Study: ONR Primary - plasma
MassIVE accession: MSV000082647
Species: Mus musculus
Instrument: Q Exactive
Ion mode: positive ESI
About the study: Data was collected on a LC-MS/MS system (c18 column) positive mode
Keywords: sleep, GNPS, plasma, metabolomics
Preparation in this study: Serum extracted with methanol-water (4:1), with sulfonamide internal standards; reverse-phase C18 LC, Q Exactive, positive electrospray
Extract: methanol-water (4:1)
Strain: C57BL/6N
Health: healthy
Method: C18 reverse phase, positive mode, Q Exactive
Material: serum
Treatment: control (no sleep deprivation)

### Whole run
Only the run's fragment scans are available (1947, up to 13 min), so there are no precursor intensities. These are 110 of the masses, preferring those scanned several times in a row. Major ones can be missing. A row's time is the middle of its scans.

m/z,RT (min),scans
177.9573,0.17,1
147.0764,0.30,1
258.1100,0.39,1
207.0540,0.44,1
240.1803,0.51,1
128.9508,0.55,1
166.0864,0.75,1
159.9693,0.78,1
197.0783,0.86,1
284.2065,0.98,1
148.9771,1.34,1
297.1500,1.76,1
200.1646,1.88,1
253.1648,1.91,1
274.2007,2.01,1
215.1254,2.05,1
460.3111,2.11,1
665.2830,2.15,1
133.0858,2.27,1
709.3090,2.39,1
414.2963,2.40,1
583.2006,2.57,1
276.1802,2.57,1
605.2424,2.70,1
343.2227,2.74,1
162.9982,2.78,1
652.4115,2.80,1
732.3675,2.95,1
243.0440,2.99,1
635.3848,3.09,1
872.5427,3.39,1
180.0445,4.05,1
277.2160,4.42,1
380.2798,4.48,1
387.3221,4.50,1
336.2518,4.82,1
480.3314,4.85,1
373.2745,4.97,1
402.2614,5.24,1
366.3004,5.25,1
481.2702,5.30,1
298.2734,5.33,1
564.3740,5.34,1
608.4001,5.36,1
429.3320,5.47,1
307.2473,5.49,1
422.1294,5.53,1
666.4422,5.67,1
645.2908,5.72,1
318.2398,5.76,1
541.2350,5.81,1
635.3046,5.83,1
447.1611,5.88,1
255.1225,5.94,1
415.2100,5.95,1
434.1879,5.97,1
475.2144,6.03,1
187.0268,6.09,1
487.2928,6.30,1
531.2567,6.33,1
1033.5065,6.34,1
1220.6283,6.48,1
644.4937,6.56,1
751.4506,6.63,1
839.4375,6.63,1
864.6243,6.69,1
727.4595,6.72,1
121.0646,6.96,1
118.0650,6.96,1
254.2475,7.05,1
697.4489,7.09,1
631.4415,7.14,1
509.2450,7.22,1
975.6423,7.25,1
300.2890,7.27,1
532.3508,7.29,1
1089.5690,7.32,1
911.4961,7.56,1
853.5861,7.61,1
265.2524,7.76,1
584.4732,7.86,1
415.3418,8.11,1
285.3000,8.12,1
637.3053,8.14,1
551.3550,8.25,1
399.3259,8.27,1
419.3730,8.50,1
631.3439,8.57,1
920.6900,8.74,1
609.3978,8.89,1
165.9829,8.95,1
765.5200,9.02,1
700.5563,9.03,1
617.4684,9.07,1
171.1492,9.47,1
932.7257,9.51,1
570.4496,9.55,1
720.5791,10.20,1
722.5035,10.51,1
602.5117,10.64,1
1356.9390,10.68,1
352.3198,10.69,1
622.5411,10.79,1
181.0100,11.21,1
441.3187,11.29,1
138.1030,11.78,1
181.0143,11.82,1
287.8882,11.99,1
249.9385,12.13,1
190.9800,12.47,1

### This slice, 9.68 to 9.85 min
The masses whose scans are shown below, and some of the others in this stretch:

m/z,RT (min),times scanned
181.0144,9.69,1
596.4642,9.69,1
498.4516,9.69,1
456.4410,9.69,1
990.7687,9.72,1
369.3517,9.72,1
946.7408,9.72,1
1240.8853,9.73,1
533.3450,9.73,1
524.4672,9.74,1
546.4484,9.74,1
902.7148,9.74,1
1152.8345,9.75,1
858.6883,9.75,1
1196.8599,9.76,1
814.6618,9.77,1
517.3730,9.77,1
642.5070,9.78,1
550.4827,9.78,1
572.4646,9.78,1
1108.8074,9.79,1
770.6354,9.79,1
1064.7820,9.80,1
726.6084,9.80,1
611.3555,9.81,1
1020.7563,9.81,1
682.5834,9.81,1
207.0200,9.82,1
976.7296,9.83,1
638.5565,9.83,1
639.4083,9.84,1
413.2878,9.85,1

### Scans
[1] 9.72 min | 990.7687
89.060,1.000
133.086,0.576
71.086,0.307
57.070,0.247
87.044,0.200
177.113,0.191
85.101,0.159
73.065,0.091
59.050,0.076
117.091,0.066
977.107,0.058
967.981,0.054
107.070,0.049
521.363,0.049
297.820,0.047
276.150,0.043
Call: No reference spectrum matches. Formula: undetermined. Small ions: 117.091 C6H13O2+, 89.060 C4H9O2+, 87.044 C4H7O2+, 85.101 C6H13+, 73.065 C4H9O+, 71.086 C5H11+, 59.050 C3H7O+, 57.070 C4H9+.

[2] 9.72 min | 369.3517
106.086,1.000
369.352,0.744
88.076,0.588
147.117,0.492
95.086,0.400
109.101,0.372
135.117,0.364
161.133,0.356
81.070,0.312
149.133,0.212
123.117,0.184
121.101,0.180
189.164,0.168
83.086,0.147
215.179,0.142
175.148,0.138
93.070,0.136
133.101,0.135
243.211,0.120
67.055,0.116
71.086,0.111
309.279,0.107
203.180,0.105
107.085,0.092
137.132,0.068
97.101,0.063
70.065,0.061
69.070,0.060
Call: Composition C27H45+; not identified further. Estimated probability 0.95.
Peaks:
369.352 = C27H45+ precursor
243.211 = C18H27+
215.179 = C16H23+
203.180 = C15H23+
189.164 = C14H21+
175.148 = C13H19+
161.133 = C12H17+
149.133 = C11H17+
147.117 = C11H15+
137.132 = C10H17+
135.117 = C10H15+
123.117 = C9H15+
121.101 = C9H13+
109.101 = C8H13+
107.085 = C8H11+
97.101 = C7H13+
95.086 = C7H11+
93.070 = C7H9+
83.086 = C6H11+
81.070 = C6H9+
71.086 = C5H11+
69.070 = C5H9+
67.055 = C5H7+

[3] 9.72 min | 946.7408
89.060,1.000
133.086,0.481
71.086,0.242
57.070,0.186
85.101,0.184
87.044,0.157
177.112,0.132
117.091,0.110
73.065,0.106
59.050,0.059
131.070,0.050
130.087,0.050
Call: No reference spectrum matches. Formula: undetermined. Small ions: 131.070 C6H11O3+, 130.087 C6H12NO2+, 117.091 C6H13O2+, 89.060 C4H9O2+, 87.044 C4H7O2+, 85.101 C6H13+, 73.065 C4H9O+, 71.086 C5H11+, 59.050 C3H7O+, 57.070 C4H9+.

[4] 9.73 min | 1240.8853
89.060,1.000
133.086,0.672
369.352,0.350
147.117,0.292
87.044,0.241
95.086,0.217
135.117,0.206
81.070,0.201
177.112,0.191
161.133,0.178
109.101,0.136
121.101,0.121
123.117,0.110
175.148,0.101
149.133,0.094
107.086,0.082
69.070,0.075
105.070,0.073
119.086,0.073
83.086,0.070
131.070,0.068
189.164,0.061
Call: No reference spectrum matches. Formula: undetermined. Small ions: 161.133 C12H17+, 149.133 C11H17+, 147.117 C11H15+, 135.117 C10H15+, 131.070 C6H11O3+, 123.117 C9H15+, 121.101 C9H13+, 119.086 C9H11+, 109.101 C8H13+, 107.086 C8H11+, 105.070 C8H9+, 95.086 C7H11+, 89.060 C4H9O2+, 87.044 C4H7O2+, 83.086 C6H11+, 81.070 C6H9+, 69.070 C5H9+.

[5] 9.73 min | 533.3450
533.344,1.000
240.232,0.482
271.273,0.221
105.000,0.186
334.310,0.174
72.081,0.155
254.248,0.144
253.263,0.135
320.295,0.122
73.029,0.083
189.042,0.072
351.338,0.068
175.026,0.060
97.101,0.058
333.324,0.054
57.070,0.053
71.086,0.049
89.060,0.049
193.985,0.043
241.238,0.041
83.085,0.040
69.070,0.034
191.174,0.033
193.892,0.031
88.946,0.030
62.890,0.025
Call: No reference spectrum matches. Formula: undetermined. Small ions: 97.101 C7H13+, 89.060 C4H9O2+, 83.085 C6H11+, 73.029 C3H5O2+, 72.081 C4H10N+, 71.086 C5H11+, 69.070 C5H9+, 57.070 C4H9+.

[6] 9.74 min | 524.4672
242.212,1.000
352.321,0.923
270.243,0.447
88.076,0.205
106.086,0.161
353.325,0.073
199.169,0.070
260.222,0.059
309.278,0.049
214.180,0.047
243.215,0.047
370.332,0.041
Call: Formula C32H61NO4 ([M+H]+), rings plus double bonds: 3. No structure assigned.
Peaks:
370.332 = C22H44NO3+
352.321 = C22H42NO2+
309.278 = C20H37O2+
270.243 = C16H32NO2+
260.222 = C14H30NO3+
242.212 = C14H28NO2+
214.180 = C12H24NO2+
199.169 = C12H23O2+
106.086 = C4H12NO2+
88.076 = C4H10NO+

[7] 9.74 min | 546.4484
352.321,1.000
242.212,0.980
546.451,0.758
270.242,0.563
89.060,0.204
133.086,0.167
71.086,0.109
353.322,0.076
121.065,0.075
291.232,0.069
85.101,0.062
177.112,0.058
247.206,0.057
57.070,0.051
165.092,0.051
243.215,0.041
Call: Comes out with scan 6, and the two masses fit one molecule, C32H61NO4, as [M+H]+ there and [M+Na]+ here. From this scan alone: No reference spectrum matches. Formula: undetermined. Small ions: 165.092 C10H13O2+, 121.065 C8H9O+, 89.060 C4H9O2+, 85.101 C6H13+, 71.086 C5H11+, 57.070 C4H9+.

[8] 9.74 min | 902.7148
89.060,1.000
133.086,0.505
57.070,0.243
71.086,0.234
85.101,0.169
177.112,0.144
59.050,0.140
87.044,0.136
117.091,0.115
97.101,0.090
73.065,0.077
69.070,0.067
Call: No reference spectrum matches. Formula: undetermined. Small ions: 117.091 C6H13O2+, 97.101 C7H13+, 89.060 C4H9O2+, 87.044 C4H7O2+, 85.101 C6H13+, 73.065 C4H9O+, 71.086 C5H11+, 69.070 C5H9+, 59.050 C3H7O+, 57.070 C4H9+.

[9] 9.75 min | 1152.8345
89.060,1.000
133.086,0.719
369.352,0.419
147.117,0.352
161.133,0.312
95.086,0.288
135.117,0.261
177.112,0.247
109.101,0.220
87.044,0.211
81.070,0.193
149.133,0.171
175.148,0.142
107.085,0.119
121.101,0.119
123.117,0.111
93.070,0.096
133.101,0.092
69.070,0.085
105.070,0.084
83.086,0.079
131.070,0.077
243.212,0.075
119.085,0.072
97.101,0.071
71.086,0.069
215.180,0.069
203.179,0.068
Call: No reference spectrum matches. Formula: undetermined. Small ions: 161.133 C12H17+, 149.133 C11H17+, 147.117 C11H15+, 135.117 C10H15+, 131.070 C6H11O3+, 123.117 C9H15+, 121.101 C9H13+, 119.085 C9H11+, 109.101 C8H13+, 107.085 C8H11+, 105.070 C8H9+, 97.101 C7H13+, 95.086 C7H11+, 93.070 C7H9+, 89.060 C4H9O2+, 87.044 C4H7O2+, 83.086 C6H11+, 81.070 C6H9+, 71.086 C5H11+, 69.070 C5H9+.

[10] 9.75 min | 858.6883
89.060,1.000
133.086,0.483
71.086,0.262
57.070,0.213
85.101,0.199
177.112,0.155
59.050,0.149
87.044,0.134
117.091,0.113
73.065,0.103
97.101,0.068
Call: Likely formula C45H92O13 ([M+NH4]+, ion C45H96NO13+). Estimated probability 0.79. Class: Organooxygen compounds.
Chance of each structure for C45H92O13 [M+NH4]+:
CCCCCCCCCCCCOCCOCCOCCOCCOCCOCCOCCOCCOCCOCCOCCOCCOCCCCCCCCC (in silico): 0.13
CCCCCCCCCCCCCCCOCC(C)OCC(C)OCC(C)OCC(C)OCC(C)OCC(C)OCCOCCOCCOCCOCCOCCO: 0.07
something else: 0.80
Peaks:
117.091 = C6H13O2+
97.101 = C7H13+
87.044 = C4H7O2+
85.101 = C6H13+
73.065 = C4H9O+
71.086 = C5H11+
59.050 = C3H7O+
57.070 = C4H9+

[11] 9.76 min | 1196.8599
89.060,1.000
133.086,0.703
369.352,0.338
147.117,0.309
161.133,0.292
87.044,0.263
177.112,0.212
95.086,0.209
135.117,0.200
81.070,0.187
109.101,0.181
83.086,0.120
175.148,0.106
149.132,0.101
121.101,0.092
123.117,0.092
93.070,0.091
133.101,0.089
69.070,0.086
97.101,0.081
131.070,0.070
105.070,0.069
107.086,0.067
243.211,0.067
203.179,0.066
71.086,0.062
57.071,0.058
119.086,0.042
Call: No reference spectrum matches. Formula: undetermined. Small ions: 161.133 C12H17+, 149.132 C11H17+, 147.117 C11H15+, 135.117 C10H15+, 131.070 C6H11O3+, 123.117 C9H15+, 121.101 C9H13+, 109.101 C8H13+, 107.086 C8H11+, 105.070 C8H9+, 97.101 C7H13+, 95.086 C7H11+, 93.070 C7H9+, 89.060 C4H9O2+, 87.044 C4H7O2+, 83.086 C6H11+, 81.070 C6H9+, 71.086 C5H11+, 69.070 C5H9+, 57.071 C4H9+.

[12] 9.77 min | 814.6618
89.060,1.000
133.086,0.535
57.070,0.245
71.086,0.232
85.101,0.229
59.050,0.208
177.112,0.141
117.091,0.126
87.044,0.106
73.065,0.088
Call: Tentatively CCCCCCCCCCCCCCCCCCOCCOCCOCCCCCOCCOCCOCCOCCOCCOCCOCCOCCO or a related isomer (C43H88O12, [M+NH4]+). Estimated probability 0.51.
Peaks:
117.091 = C6H13O2+
87.044 = C4H7O2+
85.101 = C6H13+
73.065 = C4H9O+
71.086 = C5H11+
59.050 = C3H7O+
57.070 = C4H9+

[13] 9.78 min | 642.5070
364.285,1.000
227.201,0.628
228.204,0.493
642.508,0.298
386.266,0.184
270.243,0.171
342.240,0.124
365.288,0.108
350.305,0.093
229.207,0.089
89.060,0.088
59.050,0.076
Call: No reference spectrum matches. Formula: undetermined. Small ions: 89.060 C4H9O2+, 59.050 C3H7O+.

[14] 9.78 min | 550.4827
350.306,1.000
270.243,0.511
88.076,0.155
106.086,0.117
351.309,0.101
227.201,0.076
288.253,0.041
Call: Formula only (level 4): ion C34H64NO4+; adduct uncertain.
Peaks:
350.306 = C22H40NO2+
288.253 = C16H34NO3+
270.243 = C16H32NO2+
227.201 = C14H27O2+

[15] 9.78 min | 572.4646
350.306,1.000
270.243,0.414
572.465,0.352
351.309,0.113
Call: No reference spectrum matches. Tentative formulas, best first: C36H62NO4+, score 0.15.

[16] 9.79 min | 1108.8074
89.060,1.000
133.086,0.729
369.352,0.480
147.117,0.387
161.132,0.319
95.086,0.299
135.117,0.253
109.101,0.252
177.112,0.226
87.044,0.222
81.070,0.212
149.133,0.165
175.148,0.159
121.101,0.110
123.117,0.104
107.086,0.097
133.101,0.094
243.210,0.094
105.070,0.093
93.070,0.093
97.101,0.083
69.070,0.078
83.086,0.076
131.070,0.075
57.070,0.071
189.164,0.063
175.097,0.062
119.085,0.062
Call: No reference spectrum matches. Formula: undetermined. Small ions: 161.132 C12H17+, 149.133 C11H17+, 147.117 C11H15+, 135.117 C10H15+, 131.070 C6H11O3+, 123.117 C9H15+, 121.101 C9H13+, 119.085 C9H11+, 109.101 C8H13+, 107.086 C8H11+, 105.070 C8H9+, 97.101 C7H13+, 95.086 C7H11+, 93.070 C7H9+, 89.060 C4H9O2+, 87.044 C4H7O2+, 83.086 C6H11+, 81.070 C6H9+, 69.070 C5H9+, 57.070 C4H9+.

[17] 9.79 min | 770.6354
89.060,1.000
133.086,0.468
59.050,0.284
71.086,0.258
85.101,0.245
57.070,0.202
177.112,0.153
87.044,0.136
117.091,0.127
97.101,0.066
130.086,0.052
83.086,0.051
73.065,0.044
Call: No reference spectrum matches. Formula: undetermined. Small ions: 130.086 C6H12NO2+, 117.091 C6H13O2+, 97.101 C7H13+, 89.060 C4H9O2+, 87.044 C4H7O2+, 85.101 C6H13+, 83.086 C6H11+, 71.086 C5H11+, 59.050 C3H7O+, 57.070 C4H9+.

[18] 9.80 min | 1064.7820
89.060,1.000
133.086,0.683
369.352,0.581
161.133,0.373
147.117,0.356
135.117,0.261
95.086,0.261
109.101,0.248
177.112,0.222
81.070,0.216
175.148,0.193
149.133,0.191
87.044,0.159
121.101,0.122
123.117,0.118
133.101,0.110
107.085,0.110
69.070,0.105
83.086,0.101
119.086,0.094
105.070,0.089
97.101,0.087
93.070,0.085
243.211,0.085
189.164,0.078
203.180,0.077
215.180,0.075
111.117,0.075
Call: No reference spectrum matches. Formula: undetermined. Small ions: 161.133 C12H17+, 149.133 C11H17+, 147.117 C11H15+, 135.117 C10H15+, 123.117 C9H15+, 121.101 C9H13+, 119.086 C9H11+, 111.117 C8H15+, 109.101 C8H13+, 107.085 C8H11+, 105.070 C8H9+, 97.101 C7H13+, 95.086 C7H11+, 93.070 C7H9+, 89.060 C4H9O2+, 87.044 C4H7O2+, 83.086 C6H11+, 81.070 C6H9+, 69.070 C5H9+.

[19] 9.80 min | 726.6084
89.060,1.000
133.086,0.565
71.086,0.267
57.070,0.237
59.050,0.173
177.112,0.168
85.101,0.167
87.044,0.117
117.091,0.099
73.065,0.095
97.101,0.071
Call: Likely formula C39H80O10 ([M+NH4]+, ion C39H84NO10+). Estimated probability 0.75. Class: Organooxygen compounds.
Chance of each structure for C39H80O10 [M+NH4]+:
CCCCCCCCCCCCCOCCOCCOCCOCCOCCOCCOCCOCCOCCOCCCCCCCC: 0.21
CCCCCCCCCCCCCCCCOCCOCCOCCOCCOCCOCCOCCOCCOCCOCCCCC: 0.09
CCCCCCCCCCCCCCCOCCOCCOCCOCCOCCOCCOCCOCCOCCOCCCCCC: 0.05
something else: 0.65
Peaks:
117.091 = C6H13O2+
97.101 = C7H13+
87.044 = C4H7O2+
85.101 = C6H13+
73.065 = C4H9O+
71.086 = C5H11+
59.050 = C3H7O+
57.070 = C4H9+

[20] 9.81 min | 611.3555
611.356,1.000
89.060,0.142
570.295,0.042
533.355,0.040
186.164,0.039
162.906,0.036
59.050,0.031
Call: Best ion formula, uncertain: C34H52NaO8+. Estimated probability 0.74.
Peaks:
611.356 = C34H52NaO8+ precursor
59.050 = C3H7O+

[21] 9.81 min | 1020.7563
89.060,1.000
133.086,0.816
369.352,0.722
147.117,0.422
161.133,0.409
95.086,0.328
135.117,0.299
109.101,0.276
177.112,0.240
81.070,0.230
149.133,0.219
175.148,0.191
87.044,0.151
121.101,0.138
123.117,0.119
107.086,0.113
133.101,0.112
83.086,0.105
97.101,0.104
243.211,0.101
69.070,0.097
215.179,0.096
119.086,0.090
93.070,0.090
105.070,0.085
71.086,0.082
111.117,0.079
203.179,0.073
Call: Best ion formula, uncertain: C55H106NO15+. Estimated probability 0.58.
Chance of each structure for C55H102O15 [M+NH4]+:
CC(C)CCCC(C)C1CCC2C3CC=C4CC(OCCOCCOCCOCCOCCOCCOCCOCCOCCOCCOCCOCCOCCOCCO)CCC4(C)C3CCC12C: 0.20
something else: 0.80
Peaks:
369.352 = C27H45+
243.211 = C18H27+
215.179 = C16H23+
203.179 = C15H23+
175.148 = C13H19+
161.133 = C12H17+
149.133 = C11H17+
147.117 = C11H15+
135.117 = C10H15+
123.117 = C9H15+
121.101 = C9H13+
119.086 = C9H11+
111.117 = C8H15+
109.101 = C8H13+
107.086 = C8H11+
105.070 = C8H9+
97.101 = C7H13+
95.086 = C7H11+
93.070 = C7H9+
87.044 = C4H7O2+
83.086 = C6H11+
81.070 = C6H9+
71.086 = C5H11+
69.070 = C5H9+

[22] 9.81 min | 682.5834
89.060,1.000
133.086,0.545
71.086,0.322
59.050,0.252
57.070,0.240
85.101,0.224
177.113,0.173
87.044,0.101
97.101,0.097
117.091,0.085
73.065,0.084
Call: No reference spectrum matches. Formula: undetermined. Small ions: 117.091 C6H13O2+, 97.101 C7H13+, 89.060 C4H9O2+, 87.044 C4H7O2+, 85.101 C6H13+, 73.065 C4H9O+, 71.086 C5H11+, 59.050 C3H7O+, 57.070 C4H9+.

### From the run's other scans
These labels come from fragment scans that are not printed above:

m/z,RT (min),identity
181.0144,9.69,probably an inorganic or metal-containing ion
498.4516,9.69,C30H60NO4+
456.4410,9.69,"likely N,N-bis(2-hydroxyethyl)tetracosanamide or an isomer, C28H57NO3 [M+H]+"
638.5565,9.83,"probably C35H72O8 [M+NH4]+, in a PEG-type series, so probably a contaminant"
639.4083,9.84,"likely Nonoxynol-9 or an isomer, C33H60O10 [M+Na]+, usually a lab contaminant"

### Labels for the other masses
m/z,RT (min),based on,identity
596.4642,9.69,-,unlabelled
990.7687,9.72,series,"likely a PEG-type polymer or detergent, in a series with steps of C2H4O"
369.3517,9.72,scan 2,C27H45+
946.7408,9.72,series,"likely a PEG-type polymer or detergent, in a series with steps of C2H4O"
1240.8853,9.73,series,"likely a PEG-type polymer or detergent, in a series with steps of C2H4O"
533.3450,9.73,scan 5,unlabelled
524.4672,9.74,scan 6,probably C32H61NO4 [M+H]+
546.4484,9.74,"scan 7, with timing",probably [M+Na]+ of the molecule that gives 524.4672 (C32H61NO4)
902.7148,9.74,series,"likely a PEG-type polymer or detergent, in a series with steps of C2H4O"
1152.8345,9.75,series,"likely a PEG-type polymer or detergent, in a series with steps of C2H4O"
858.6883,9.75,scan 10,"probably C45H92O13 [M+NH4]+, in a PEG-type series, so probably a contaminant"
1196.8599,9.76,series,"likely a PEG-type polymer or detergent, in a series with steps of C2H4O"
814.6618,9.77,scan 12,"tentatively CCCCCCCCCCCCCCCCCCOCCOCCOCCCCCOCCOCCOCCOCCOCCOCCOCCOCCO or an isomer, C43H88O12 [M+NH4]+, usually a lab contaminant"
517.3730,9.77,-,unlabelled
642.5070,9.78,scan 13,unlabelled
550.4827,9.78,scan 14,C34H64NO4+
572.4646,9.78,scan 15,unlabelled
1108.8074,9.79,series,"likely a PEG-type polymer or detergent, in a series with steps of C2H4O"
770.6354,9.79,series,"likely a PEG-type polymer or detergent, in a series with steps of C2H4O"
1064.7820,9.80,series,"likely a PEG-type polymer or detergent, in a series with steps of C2H4O"
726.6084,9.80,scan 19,"probably C39H80O10 [M+NH4]+, in a PEG-type series, so probably a contaminant"
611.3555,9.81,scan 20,tentatively C34H52NaO8+
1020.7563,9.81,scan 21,"tentatively C55H106NO15+, in a PEG-type series, so probably a contaminant"
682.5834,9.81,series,"likely a PEG-type polymer or detergent, in a series with steps of C2H4O"
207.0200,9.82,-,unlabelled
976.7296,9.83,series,"likely a PEG-type polymer or detergent, in a series with steps of C2H4O"
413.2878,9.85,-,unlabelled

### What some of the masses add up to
- At 9.74 min, 2 masses probably come from one molecule, C32H61NO4: 524.4672 [M+H]+ and 546.4484 [M+Na]+.